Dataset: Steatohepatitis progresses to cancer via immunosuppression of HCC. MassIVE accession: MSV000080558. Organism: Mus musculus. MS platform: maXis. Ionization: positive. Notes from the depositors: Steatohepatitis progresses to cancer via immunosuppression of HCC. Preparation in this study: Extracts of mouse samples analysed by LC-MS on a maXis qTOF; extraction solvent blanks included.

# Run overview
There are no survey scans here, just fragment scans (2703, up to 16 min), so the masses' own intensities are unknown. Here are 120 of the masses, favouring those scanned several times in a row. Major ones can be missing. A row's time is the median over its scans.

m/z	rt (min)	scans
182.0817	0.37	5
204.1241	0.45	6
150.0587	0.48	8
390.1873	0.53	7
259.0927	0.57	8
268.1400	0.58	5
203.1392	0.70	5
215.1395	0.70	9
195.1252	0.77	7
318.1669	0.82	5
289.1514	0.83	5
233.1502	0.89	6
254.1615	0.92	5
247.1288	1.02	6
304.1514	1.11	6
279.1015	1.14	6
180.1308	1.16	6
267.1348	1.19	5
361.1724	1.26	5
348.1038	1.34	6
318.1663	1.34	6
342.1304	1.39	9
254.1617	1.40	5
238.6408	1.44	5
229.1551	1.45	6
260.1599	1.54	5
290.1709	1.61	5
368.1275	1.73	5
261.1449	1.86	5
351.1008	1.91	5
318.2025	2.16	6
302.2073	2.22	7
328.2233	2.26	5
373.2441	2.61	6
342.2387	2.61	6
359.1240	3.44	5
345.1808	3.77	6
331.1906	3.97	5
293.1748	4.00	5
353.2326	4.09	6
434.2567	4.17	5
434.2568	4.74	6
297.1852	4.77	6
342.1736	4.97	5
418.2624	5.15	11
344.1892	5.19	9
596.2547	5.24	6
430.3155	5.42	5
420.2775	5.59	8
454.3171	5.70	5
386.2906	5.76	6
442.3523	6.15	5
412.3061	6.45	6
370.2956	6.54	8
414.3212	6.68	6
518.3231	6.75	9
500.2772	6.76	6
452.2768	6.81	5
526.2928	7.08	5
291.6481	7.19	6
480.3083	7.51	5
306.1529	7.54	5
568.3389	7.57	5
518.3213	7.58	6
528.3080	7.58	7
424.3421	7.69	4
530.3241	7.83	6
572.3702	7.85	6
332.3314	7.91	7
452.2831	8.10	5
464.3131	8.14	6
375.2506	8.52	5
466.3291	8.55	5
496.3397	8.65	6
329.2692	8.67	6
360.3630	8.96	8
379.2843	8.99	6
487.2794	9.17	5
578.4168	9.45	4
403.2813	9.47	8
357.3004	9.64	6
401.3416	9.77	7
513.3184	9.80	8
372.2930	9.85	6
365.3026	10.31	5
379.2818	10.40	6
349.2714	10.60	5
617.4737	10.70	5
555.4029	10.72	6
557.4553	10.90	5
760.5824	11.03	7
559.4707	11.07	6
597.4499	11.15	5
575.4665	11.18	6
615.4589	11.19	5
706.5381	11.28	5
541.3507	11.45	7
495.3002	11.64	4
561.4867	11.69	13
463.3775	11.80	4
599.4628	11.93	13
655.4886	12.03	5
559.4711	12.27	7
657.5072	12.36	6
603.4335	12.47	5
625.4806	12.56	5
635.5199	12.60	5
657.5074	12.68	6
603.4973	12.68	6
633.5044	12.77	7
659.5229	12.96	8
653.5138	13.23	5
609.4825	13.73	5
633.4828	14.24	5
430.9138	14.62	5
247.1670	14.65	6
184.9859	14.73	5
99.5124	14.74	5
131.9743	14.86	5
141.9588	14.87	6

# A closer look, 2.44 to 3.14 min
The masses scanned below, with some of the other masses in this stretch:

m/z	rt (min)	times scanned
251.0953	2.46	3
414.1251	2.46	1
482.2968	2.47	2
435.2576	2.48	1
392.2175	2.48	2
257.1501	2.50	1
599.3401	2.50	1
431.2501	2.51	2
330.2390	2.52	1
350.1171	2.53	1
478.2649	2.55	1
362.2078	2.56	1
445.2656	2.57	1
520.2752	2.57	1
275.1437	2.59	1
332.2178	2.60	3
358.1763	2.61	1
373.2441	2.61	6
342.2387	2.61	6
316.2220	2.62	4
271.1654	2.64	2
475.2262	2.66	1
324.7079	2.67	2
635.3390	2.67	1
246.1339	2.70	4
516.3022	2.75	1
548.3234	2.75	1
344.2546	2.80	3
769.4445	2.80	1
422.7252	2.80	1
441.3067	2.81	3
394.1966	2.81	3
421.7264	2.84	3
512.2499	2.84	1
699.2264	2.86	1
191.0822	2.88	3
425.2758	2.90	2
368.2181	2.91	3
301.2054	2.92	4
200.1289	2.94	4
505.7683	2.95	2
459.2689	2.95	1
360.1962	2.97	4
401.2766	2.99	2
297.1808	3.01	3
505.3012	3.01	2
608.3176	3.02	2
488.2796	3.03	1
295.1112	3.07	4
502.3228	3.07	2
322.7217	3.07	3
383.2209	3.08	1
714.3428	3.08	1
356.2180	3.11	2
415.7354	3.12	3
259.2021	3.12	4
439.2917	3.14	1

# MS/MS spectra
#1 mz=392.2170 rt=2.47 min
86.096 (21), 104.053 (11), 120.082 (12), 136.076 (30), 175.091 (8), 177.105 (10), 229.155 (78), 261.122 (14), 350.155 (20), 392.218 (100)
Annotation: Tentatively Tyr-Pro-Ile, CCC(C)C(NC(=O)C1CCCN1C(=O)C(N)Cc1ccc(O)cc1)C(=O)O or a related isomer (C20H29N3O5, [M+H]+). Confidence 0.51.
Peak assignments:
- 86.096 C5H12N+
- 120.082 C8H10N+
- 136.076 C8H10NO+
- 229.155 C11H21N2O3+
- 261.122 C14H17N2O3+
- 392.218 C20H30N3O5+ (precursor)
Ranked candidates for C20H29N3O5 [M+H]+:
- Tyr-Pro-Ile, CCC(C)C(NC(=O)C1CCCN1C(=O)C(N)Cc1ccc(O)cc1)C(=O)O: 7%
- Tyr-Pro-Leu, CC(C)CC(NC(=O)C1CCCN1C(=O)C(N)Cc1ccc(O)cc1)C(=O)O: 4%
- not listed: 89%

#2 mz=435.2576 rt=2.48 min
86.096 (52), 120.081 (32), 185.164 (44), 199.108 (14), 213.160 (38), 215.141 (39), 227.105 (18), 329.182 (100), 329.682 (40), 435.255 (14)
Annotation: Small ions: 86.096 C5H12N+. Often a marker: 86.096 (leucine or isoleucine immonium); isomers are possible.

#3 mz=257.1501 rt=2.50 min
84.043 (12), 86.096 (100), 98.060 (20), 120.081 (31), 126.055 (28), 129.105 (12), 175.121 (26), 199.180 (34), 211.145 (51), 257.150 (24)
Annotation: Best ion formula, uncertain: C12H21N2O4+. Confidence 0.61. Likely class: Carboxylic acids and derivatives.
Peak assignments:
- 84.043 C4H6NO+
- 86.096 C5H12N+
- 98.060 C5H8NO+
- 120.081 C8H10N+
- 126.055 C6H8NO2+
- 211.145 C11H19N2O2+ (loss of CH2O2)
- 257.150 C12H21N2O4+ (precursor)

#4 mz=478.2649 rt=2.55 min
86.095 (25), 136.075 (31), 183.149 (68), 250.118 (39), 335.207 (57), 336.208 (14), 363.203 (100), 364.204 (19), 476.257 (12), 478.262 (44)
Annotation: C23H36N5O6+; most likely C23H35N5O6 as [M+H]+. No structure assigned. This scan alone may not settle the call. Confidence 0.72.
Peak assignments:
- 86.095 C5H12N+
- 136.075 C8H10NO+
- 183.149 C10H19N2O+
- 250.118 C12H16N3O3+
- 335.207 C17H27N4O3+
- 363.203 C18H27N4O4+
- 478.262 C23H36N5O6+ (precursor)

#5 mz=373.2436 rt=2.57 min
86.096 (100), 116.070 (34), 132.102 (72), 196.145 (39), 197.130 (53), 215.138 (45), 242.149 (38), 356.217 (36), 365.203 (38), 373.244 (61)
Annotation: C17H33N4O5+; most likely C17H32N4O5 as [M+H]+. No structure assigned. Confidence 0.97.
Peak assignments:
- 86.096 C5H12N+
- 116.070 C5H10NO2+
- 132.102 C6H14NO2+
- 196.145 C10H18N3O+
- 215.138 C10H19N2O3+
- 242.149 C11H20N3O3+
- 356.217 C17H30N3O5+ (loss of NH3)
- 373.244 C17H33N4O5+ (precursor)
Ranked candidates for C17H32N4O5 [M+H]+:
- Gln-Leu-Leu, CC(C)CC(NC(=O)C(CC(C)C)NC(=O)C(N)CCC(N)=O)C(=O)O: 6%
- Gln-Ile-Leu, CCC(C)C(NC(=O)C(N)CCC(N)=O)C(=O)NC(CC(C)C)C(=O)O: 4%
- Gln-Leu-Ile, CCC(C)C(NC(=O)C(CC(C)C)NC(=O)C(N)CCC(N)=O)C(=O)O: 3%
- not listed: 87%

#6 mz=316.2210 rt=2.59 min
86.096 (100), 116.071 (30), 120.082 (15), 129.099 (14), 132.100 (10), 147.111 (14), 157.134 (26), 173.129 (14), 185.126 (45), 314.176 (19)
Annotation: C15H30N3O4+; most likely C15H29N3O4 as [M+H]+. No structure assigned. This scan alone may not settle the call. Confidence 0.71.
Peak assignments:
- 86.096 C5H12N+
- 116.071 C5H10NO2+
- 120.082 C8H10N+
- 157.134 C8H17N2O+
- 173.129 C8H17N2O2+
- 185.126 C9H17N2O2+
Ranked candidates for C15H29N3O4 [M+H]+:
- Leu-Ala-Leu, CC(C)CC(N)C(=O)NC(C)C(=O)NC(CC(C)C)C(=O)O: 11%
- Ala-Ile-Ile, CCC(C)C(NC(=O)C(NC(=O)C(C)N)C(C)CC)C(=O)O: 5%
- Ala-Leu-Leu, CC(C)CC(NC(=O)C(CC(C)C)NC(=O)C(C)N)C(=O)O: 4%
- Ala-Ile-Leu, CCC(C)C(NC(=O)C(C)N)C(=O)NC(CC(C)C)C(=O)O: 3%
- Ala-Leu-Ile, CCC(C)C(NC(=O)C(CC(C)C)NC(=O)C(C)N)C(=O)O: 3%
- not listed: 74%

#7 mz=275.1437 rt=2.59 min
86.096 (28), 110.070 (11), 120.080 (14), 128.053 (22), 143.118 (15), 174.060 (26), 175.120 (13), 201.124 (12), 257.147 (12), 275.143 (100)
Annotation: Small ions: 86.096 C5H12N+. Often a marker: 86.096 (leucine or isoleucine immonium); isomers are possible.

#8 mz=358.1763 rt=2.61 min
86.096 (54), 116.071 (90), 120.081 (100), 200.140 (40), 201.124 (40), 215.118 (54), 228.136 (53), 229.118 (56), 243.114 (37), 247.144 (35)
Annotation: Best ion formula, uncertain: C17H25N3NaO4+. Another ion of the same compound would help confirm this. Confidence 0.55.
Peak assignments:
- 86.096 C5H12N+
- 116.071 C5H10NO2+
- 120.081 C8H10N+
- 215.118 C13H15N2O+
- 243.114 C14H15N2O2+

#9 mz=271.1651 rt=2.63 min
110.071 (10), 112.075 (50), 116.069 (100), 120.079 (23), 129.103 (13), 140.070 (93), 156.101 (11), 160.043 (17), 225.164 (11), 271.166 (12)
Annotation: Best ion formula, uncertain: C13H23N2O4+. Confidence 0.59. Likely class: Carboxylic acids and derivatives.
Peak assignments:
- 112.075 C6H10NO+
- 116.069 C5H10NO2+
- 120.079 C8H10N+
- 129.103 C6H13N2O+
- 140.070 C7H10NO2+
- 156.101 C8H14NO2+
- 271.166 C13H23N2O4+ (precursor)

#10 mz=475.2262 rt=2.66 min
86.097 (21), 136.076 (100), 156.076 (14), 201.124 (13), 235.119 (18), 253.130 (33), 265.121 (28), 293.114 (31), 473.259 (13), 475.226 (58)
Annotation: Small ions: 86.097 C5H12N+. Often a marker: 86.097 (leucine or isoleucine immonium); isomers are possible.

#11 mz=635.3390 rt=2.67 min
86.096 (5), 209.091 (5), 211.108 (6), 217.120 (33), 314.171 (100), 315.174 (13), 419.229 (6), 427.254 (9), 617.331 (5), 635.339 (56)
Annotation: C30H47N6O9+; most likely C30H46N6O9 as [M+H]+. No structure assigned. Confidence 0.73.
Peak assignments:
- 86.096 C5H12N+
- 209.091 C10H13N2O3+
- 211.108 C10H15N2O3+
- 314.171 C14H24N3O5+
- 617.331 C30H45N6O8+ (loss of H2O)
- 635.339 C30H47N6O9+ (precursor)

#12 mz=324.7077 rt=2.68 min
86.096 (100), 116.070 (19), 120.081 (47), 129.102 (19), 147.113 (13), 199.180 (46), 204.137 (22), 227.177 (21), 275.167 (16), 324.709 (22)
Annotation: Small ions: 116.070 C5H10NO2+, 86.096 C5H12N+. Often a marker: 86.096 (leucine or isoleucine immonium); isomers are possible.

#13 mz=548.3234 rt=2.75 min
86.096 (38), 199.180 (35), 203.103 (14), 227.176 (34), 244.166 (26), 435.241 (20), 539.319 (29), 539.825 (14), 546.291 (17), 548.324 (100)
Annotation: Small ions: 86.096 C5H12N+. Often a marker: 86.096 (leucine or isoleucine immonium); isomers are possible.

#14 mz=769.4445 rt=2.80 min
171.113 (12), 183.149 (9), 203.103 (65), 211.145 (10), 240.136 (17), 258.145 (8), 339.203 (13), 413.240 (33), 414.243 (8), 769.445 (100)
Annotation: Best ion formula, uncertain: C35H61N8O11+. Confidence 0.69.
Peak assignments:
- 171.113 C8H15N2O2+
- 183.149 C10H19N2O+
- 211.145 C11H19N2O2+
- 769.445 C35H61N8O11+ (precursor)

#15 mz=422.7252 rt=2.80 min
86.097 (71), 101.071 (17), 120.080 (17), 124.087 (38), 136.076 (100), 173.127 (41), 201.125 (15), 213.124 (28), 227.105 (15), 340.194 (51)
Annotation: Small ions: 101.071 C4H9N2O+, 86.097 C5H12N+. Often a marker: 86.097 (leucine or isoleucine immonium); isomers are possible.

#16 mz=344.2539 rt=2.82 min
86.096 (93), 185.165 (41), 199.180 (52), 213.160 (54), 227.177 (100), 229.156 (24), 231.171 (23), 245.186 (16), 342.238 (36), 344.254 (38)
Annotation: Tentatively Leu-Ile-Val, CCC(C)C(NC(=O)C(N)CC(C)C)C(=O)NC(C(=O)O)C(C)C or a related isomer (C17H33N3O4, [M+H]+). Confidence 0.50.
Peak assignments:
- 86.096 C5H12N+
- 185.165 C10H21N2O+
- 199.180 C11H23N2O+
- 213.160 C11H21N2O2+
- 227.177 C12H23N2O2+
- 231.171 C11H23N2O3+
- 245.186 C12H25N2O3+ (loss of C5H9NO)
- 344.254 C17H34N3O4+ (precursor)

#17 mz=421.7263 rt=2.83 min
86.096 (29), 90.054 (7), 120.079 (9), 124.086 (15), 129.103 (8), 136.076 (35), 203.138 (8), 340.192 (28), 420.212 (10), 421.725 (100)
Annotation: Small ions: 90.054 C3H8NO2+, 86.096 C5H12N+. Often a marker: 86.096 (leucine or isoleucine immonium); isomers are possible.

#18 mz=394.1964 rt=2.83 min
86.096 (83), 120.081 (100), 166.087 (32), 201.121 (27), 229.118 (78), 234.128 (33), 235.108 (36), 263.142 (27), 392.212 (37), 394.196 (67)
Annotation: C19H28N3O6+; most likely C19H27N3O6 as [M+H]+. No structure assigned. Confidence 0.79.
Peak assignments:
- 86.096 C5H12N+
- 120.081 C8H10N+
- 166.087 C9H12NO2+
- 201.121 C9H17N2O3+
- 229.118 C10H17N2O4+
- 234.128 C17H16N+
- 235.108 C12H15N2O3+
- 394.196 C19H28N3O6+ (precursor)
Ranked candidates for C19H27N3O6 [M+H]+:
- Leu-Asp-Phe, CC(C)CC(N)C(=O)NC(CC(=O)O)C(=O)NC(Cc1ccccc1)C(=O)O: 14%
- Asp-Leu-Phe, CC(C)CC(NC(=O)C(N)CC(=O)O)C(=O)NC(Cc1ccccc1)C(=O)O: 9%
- Ile-Asp-Phe, CCC(C)C(N)C(=O)NC(CC(=O)O)C(=O)NC(Cc1ccccc1)C(=O)O: 7%
- Asp-Ile-Phe, CCC(C)C(NC(=O)C(N)CC(=O)O)C(=O)NC(Cc1ccccc1)C(=O)O: 6%
- not listed: 64%

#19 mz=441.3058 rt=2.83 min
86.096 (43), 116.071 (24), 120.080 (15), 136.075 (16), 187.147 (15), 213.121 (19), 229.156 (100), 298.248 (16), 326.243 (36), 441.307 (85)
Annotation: C22H41N4O5+; most likely C22H40N4O5 as [M+H]+. No structure assigned. Confidence 0.90.
Peak assignments:
- 86.096 C5H12N+
- 116.071 C5H10NO2+
- 120.080 C8H10N+
- 136.075 C8H10NO+
- 187.147 C14H19+
- 213.121 C5H17N4O5+
- 229.156 C11H21N2O3+
- 298.248 C16H32N3O2+
- 326.243 C17H32N3O3+
- 441.307 C22H41N4O5+ (precursor)

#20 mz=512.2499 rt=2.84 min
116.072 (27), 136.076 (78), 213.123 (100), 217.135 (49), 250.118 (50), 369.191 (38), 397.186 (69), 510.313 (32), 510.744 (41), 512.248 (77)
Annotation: Small ions: 116.072 C5H10NO2+.

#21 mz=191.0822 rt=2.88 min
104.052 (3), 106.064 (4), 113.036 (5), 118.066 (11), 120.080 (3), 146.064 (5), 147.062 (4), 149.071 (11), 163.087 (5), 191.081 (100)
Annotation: C10H11N2O2+; most likely C10H10N2O2 as [M+H]+. No structure assigned. Confidence 0.71.
Peak assignments:
- 106.064 C7H8N+ (loss of C3H3NO2)
- 113.036 C4H5N2O2+ (loss of C6H6)
- 118.066 C8H8N+ (loss of C2H3NO2)
- 120.080 C8H10N+ (loss of C2HNO2)
- 149.071 C8H9N2O+ (loss of C2H2O)
- 163.087 C9H11N2O+ (loss of CO)
- 191.081 C10H11N2O2+ (precursor)

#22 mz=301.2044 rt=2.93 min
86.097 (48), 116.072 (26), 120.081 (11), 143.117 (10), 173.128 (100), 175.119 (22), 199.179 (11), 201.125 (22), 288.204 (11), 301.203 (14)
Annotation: Small ions: 86.097 C5H12N+. Often a marker: 86.097 (leucine or isoleucine immonium); isomers are possible.

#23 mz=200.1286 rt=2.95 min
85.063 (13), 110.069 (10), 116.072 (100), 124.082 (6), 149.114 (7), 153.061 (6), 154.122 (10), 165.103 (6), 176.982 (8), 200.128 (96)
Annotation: C10H18NO3+; most likely C10H17NO3 as [M+H]+. No structure assigned. This scan alone may not settle the call. Confidence 0.79.
Peak assignments:
- 116.072 C5H10NO2+ (loss of C5H8O)
- 154.122 C9H16NO+ (loss of CH2O2)
- 200.128 C10H18NO3+ (precursor)

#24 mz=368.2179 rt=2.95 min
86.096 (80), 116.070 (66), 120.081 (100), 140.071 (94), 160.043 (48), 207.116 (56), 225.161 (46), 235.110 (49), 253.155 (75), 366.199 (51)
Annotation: C18H30N3O5+; most likely C18H29N3O5 as [M+H]+. No structure assigned. This scan alone may not settle the call. Confidence 0.73.
Peak assignments:
- 86.096 C5H12N+
- 116.070 C5H10NO2+
- 120.081 C8H10N+
- 140.071 C7H10NO2+
- 207.116 C16H15+
- 225.161 C12H21N2O2+
- 253.155 C13H21N2O3+
Ranked candidates for C18H29N3O5 [M+H]+:
- CCC(C)C(NC(=O)C1CCCN1C(C)=O)C(=O)N1CCCC1C(=O)O (in silico): 6%
- CC(=O)N1CCCC1C(=O)NC(CC(C)C)C(=O)N1CCCC1C(=O)O (in silico): 4%
- not listed: 90%

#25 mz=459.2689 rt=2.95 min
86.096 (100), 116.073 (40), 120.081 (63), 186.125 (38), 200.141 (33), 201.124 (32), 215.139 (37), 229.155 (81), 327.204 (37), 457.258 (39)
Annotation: Small ions: 120.081 C8H10N+, 86.096 C5H12N+. Often a marker: 120.081 (phenylalanine immonium), 86.096 (leucine or isoleucine immonium); isomers are possible.

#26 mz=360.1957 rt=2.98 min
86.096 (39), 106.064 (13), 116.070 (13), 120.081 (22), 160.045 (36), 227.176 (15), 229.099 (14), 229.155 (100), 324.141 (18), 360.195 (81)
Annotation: Best ion formula, uncertain: C16H30N3O4S+. Confidence 0.58.
Peak assignments:
- 86.096 C5H12N+
- 106.064 C7H8N+
- 116.070 C5H10NO2+
- 120.081 C8H10N+
- 227.176 C12H23N2O2+
- 229.099 C10H17N2O2S+
- 229.155 C11H21N2O3+
- 360.195 C16H30N3O4S+ (precursor)
Ranked candidates for C16H29N3O4S [M+H]+:
- Met-Pro-Ile, CCC(C)C(NC(=O)C1CCCN1C(=O)C(N)CCSC)C(=O)O: 31%
- CSCCC(N)C(=O)N1CCC(C(=O)NC(C(=O)O)C(C)C)CC1: 12%
- Met-Pro-Leu, CSCCC(N)C(=O)N1CCCC1C(=O)NC(CC(C)C)C(=O)O: 4%
- not listed: 53%

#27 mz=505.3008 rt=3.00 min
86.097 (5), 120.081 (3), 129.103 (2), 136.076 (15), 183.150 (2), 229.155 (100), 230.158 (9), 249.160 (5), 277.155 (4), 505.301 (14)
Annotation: Tentatively CCC(C)C(NC(=O)C1CCCN1C(=O)C(NC(=O)C(N)Cc1ccc(O)cc1)C(C)CC)C(=O)O or a related isomer (C26H40N4O6, [M+H]+). Confidence 0.53. Likely class: Polypeptides.
Peak assignments:
- 86.097 C5H12N+
- 136.076 C8H10NO+
- 229.155 C11H21N2O3+
- 249.160 C14H21N2O2+
- 277.155 C15H21N2O3+
- 505.301 C26H41N4O6+ (precursor)
Ranked candidates for C26H40N4O6 [M+H]+:
- CCC(C)C(NC(=O)C1CCCN1C(=O)C(NC(=O)C(N)Cc1ccc(O)cc1)C(C)CC)C(=O)O: 38%
- CCC(C)C(NC(=O)C1CCCN1C(=O)C(CC(C)C)NC(=O)C(N)Cc1ccc(O)cc1)C(=O)O (in silico): 3%
- CCC(C)C(NC(=O)C(N)Cc1ccc(O)cc1)C(=O)N1CCCC1C(=O)NC(CC(C)C)C(=O)O (in silico): 3%
- not listed: 56%

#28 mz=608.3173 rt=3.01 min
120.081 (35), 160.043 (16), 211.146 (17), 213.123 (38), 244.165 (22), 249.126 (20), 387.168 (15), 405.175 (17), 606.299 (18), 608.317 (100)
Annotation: Small ions: 120.081 C8H10N+. Often a marker: 120.081 (phenylalanine immonium); isomers are possible.

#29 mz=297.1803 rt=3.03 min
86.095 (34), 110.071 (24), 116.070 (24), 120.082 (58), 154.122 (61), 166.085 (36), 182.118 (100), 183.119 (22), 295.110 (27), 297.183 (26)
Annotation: Best ion formula, uncertain: C15H25N2O4+. This scan alone may not settle the call. Confidence 0.63.
Peak assignments:
- 86.095 C5H12N+
- 116.070 C5H10NO2+
- 120.082 C8H10N+
- 154.122 C9H16NO+
- 166.085 C9H12NO2+
- 182.118 C10H16NO2+
- 297.183 C15H25N2O4+ (precursor)

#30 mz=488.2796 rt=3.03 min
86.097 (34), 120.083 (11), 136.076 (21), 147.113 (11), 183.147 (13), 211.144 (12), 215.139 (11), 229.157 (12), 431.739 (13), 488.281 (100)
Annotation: Small ions: 86.097 C5H12N+. Often a marker: 86.097 (leucine or isoleucine immonium); isomers are possible.

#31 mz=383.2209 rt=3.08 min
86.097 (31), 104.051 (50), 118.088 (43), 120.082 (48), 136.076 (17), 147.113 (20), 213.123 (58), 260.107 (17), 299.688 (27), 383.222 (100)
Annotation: Small ions: 118.088 C5H12NO2+, 86.097 C5H12N+. Often a marker: 86.097 (leucine or isoleucine immonium); isomers are possible.

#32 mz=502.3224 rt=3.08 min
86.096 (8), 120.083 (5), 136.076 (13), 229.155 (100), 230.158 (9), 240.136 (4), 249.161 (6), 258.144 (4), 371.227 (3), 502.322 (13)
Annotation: C23H44N5O7+; most likely C23H43N5O7 as [M+H]+. No structure assigned. This scan alone may not settle the call. Confidence 0.82.
Peak assignments:
- 86.096 C5H12N+
- 136.076 C8H10NO+
- 229.155 C11H21N2O3+
- 502.322 C23H44N5O7+ (precursor)

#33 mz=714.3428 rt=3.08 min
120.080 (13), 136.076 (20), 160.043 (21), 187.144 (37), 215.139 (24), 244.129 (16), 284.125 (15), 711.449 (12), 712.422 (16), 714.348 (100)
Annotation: C34H48N7O10+; most likely C34H47N7O10 as [M+H]+. No structure assigned. This scan alone may not settle the call. Confidence 0.82.
Peak assignments:
- 120.080 C8H10N+
- 136.076 C8H10NO+
- 187.144 C9H19N2O2+
- 215.139 C10H19N2O3+
- 714.348 C34H48N7O10+ (precursor)

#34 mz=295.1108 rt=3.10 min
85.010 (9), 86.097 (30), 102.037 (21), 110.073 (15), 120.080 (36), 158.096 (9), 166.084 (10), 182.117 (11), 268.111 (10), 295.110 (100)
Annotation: C14H19N2O3S+; most likely C14H18N2O3S as [M+H]+. No structure assigned. This scan alone may not settle the call. Confidence 0.72.
Peak assignments:
- 85.010 C4H5S+
- 86.097 C5H12N+
- 102.037 C4H8NS+
- 120.080 C8H10N+
- 158.096 C11H12N+
- 182.117 C10H16NO2+
- 295.110 C14H19N2O3S+ (precursor)

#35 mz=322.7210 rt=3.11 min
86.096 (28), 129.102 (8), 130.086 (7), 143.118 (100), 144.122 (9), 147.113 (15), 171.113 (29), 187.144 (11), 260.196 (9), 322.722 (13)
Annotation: Small ions: 86.096 C5H12N+. Often a marker: 86.096 (leucine or isoleucine immonium); isomers are possible.

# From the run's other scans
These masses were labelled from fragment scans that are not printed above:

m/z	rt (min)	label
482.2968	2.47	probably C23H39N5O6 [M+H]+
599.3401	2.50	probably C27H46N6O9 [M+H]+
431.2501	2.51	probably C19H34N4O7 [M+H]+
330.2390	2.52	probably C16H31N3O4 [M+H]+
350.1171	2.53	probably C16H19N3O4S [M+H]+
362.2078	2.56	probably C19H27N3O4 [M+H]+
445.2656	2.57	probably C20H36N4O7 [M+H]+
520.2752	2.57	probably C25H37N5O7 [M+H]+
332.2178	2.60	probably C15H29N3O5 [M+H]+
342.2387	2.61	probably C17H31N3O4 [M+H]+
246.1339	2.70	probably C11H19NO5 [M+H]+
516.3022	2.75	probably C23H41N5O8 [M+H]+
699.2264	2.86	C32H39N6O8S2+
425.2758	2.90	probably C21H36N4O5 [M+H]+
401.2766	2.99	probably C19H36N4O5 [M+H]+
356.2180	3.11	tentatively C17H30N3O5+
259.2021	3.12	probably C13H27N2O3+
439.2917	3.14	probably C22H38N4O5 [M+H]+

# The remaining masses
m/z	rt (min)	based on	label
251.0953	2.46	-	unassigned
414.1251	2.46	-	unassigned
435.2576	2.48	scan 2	unassigned
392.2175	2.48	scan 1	tentatively Tyr-Pro-Ile or an isomer, C20H29N3O5 [M+H]+
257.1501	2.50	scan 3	tentatively C12H21N2O4+
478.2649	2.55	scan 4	probably C23H35N5O6 [M+H]+
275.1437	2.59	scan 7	unassigned
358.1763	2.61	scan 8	tentatively C17H25N3NaO4+
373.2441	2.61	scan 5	probably C17H32N4O5 [M+H]+
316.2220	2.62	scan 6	probably C15H29N3O4 [M+H]+
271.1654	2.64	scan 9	tentatively C13H23N2O4+
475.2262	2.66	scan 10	unassigned
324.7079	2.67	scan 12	unassigned
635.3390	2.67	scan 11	probably C30H46N6O9 [M+H]+
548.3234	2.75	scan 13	unassigned
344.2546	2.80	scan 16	tentatively Leu-Ile-Val or an isomer, C17H33N3O4 [M+H]+
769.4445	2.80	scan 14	tentatively C35H61N8O11+
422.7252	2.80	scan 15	unassigned
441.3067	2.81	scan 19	probably C22H40N4O5 [M+H]+
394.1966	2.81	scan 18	probably C19H27N3O6 [M+H]+
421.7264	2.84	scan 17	unassigned
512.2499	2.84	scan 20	unassigned
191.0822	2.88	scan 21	probably C10H10N2O2 [M+H]+
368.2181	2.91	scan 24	probably C18H29N3O5 [M+H]+
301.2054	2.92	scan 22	unassigned
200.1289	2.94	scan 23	probably C10H17NO3 [M+H]+
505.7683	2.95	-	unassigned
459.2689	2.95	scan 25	unassigned
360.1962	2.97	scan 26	tentatively C16H30N3O4S+
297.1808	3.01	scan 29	tentatively C15H25N2O4+
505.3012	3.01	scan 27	tentatively CCC(C)C(NC(=O)C1CCCN1C(=O)C(NC(=O)C(N)Cc1ccc(O)cc1)C(C)CC)C(=O)O or an isomer, C26H40N4O6 [M+H]+
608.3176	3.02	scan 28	unassigned
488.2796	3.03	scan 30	unassigned
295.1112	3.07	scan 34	probably C14H18N2O3S [M+H]+
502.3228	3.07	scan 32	probably C23H43N5O7 [M+H]+
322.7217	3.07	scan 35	unassigned
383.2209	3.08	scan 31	unassigned
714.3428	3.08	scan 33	probably C34H47N7O10 [M+H]+
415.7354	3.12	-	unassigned